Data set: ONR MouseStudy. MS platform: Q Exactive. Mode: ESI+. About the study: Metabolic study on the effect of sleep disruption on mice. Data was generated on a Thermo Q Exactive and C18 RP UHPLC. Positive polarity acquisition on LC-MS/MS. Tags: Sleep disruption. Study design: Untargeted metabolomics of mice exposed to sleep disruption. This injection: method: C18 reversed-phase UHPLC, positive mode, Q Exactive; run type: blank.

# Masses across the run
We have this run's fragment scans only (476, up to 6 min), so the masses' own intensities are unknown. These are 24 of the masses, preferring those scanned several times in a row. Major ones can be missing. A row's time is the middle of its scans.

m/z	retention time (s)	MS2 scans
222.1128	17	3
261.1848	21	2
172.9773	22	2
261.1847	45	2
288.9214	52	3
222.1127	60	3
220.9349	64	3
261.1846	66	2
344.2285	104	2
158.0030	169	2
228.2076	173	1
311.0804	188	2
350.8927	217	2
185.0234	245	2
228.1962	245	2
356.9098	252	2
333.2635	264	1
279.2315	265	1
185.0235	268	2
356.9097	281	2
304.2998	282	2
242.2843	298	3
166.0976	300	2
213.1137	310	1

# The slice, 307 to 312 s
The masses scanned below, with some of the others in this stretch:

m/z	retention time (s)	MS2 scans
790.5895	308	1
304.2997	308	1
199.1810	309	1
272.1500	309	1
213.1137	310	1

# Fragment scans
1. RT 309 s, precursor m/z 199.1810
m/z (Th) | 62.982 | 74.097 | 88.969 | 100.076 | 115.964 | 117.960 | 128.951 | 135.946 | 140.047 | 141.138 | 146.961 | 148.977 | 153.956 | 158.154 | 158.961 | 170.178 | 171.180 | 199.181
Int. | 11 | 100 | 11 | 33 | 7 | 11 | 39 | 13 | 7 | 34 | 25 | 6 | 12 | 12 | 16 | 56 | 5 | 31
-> Ion C11H23N2O+, likely [M+H]+ of C11H22N2O; structure open. Likely class: Organic carbonic acids and derivatives. A better scan would help confirm this.
Chance of each structure for C11H22N2O [M+H]+:
16% 3-cyclohexyl-1,1-diethylurea, CCN(CC)C(=O)NC1CCCCC1
84% other
Peaks:
74.097 C4H12N+
100.076 C5H10NO+ loss of C6H13N
141.138 C8H17N2+ loss of C3H6O
158.154 C9H20NO+ loss of C2H3N
199.181 precursor

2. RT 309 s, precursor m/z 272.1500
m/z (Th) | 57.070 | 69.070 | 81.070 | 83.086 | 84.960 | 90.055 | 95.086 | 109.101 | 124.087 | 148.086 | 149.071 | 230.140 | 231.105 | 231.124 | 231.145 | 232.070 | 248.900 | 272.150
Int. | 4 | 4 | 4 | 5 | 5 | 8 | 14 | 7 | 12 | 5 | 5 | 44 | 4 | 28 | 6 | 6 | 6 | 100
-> Tentative composition C14H18N5O+. Another ion of the same compound would help confirm this.
Peaks:
57.070 C4H9+
69.070 C5H9+
81.070 C6H9+
83.086 C6H11+
95.086 C7H11+
109.101 C8H13+
124.087 C6H10N3+
148.086 C8H10N3+
149.071 C8H9N2O+
230.140 C12H16N5+ loss of C2H2O
231.124 C12H15N4O+ loss of C2H3N
272.150 precursor

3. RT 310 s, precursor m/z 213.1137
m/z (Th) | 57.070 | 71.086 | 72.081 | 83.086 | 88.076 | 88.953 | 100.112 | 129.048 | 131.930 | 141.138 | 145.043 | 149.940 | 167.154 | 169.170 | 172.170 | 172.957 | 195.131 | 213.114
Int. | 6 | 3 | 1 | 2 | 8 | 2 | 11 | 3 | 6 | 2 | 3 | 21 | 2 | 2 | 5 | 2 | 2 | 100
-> Tentative composition C12H13N4+. Another ion of the same compound would help confirm this.

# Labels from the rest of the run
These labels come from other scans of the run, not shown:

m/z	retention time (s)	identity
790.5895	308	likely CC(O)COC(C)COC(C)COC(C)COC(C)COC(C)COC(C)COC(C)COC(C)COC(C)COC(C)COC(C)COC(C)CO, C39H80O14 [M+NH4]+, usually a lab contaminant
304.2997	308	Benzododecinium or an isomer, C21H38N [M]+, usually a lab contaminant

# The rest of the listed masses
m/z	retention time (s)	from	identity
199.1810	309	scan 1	probably C11H22N2O [M+H]+
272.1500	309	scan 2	tentatively C14H18N5O+
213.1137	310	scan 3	tentatively C12H13N4+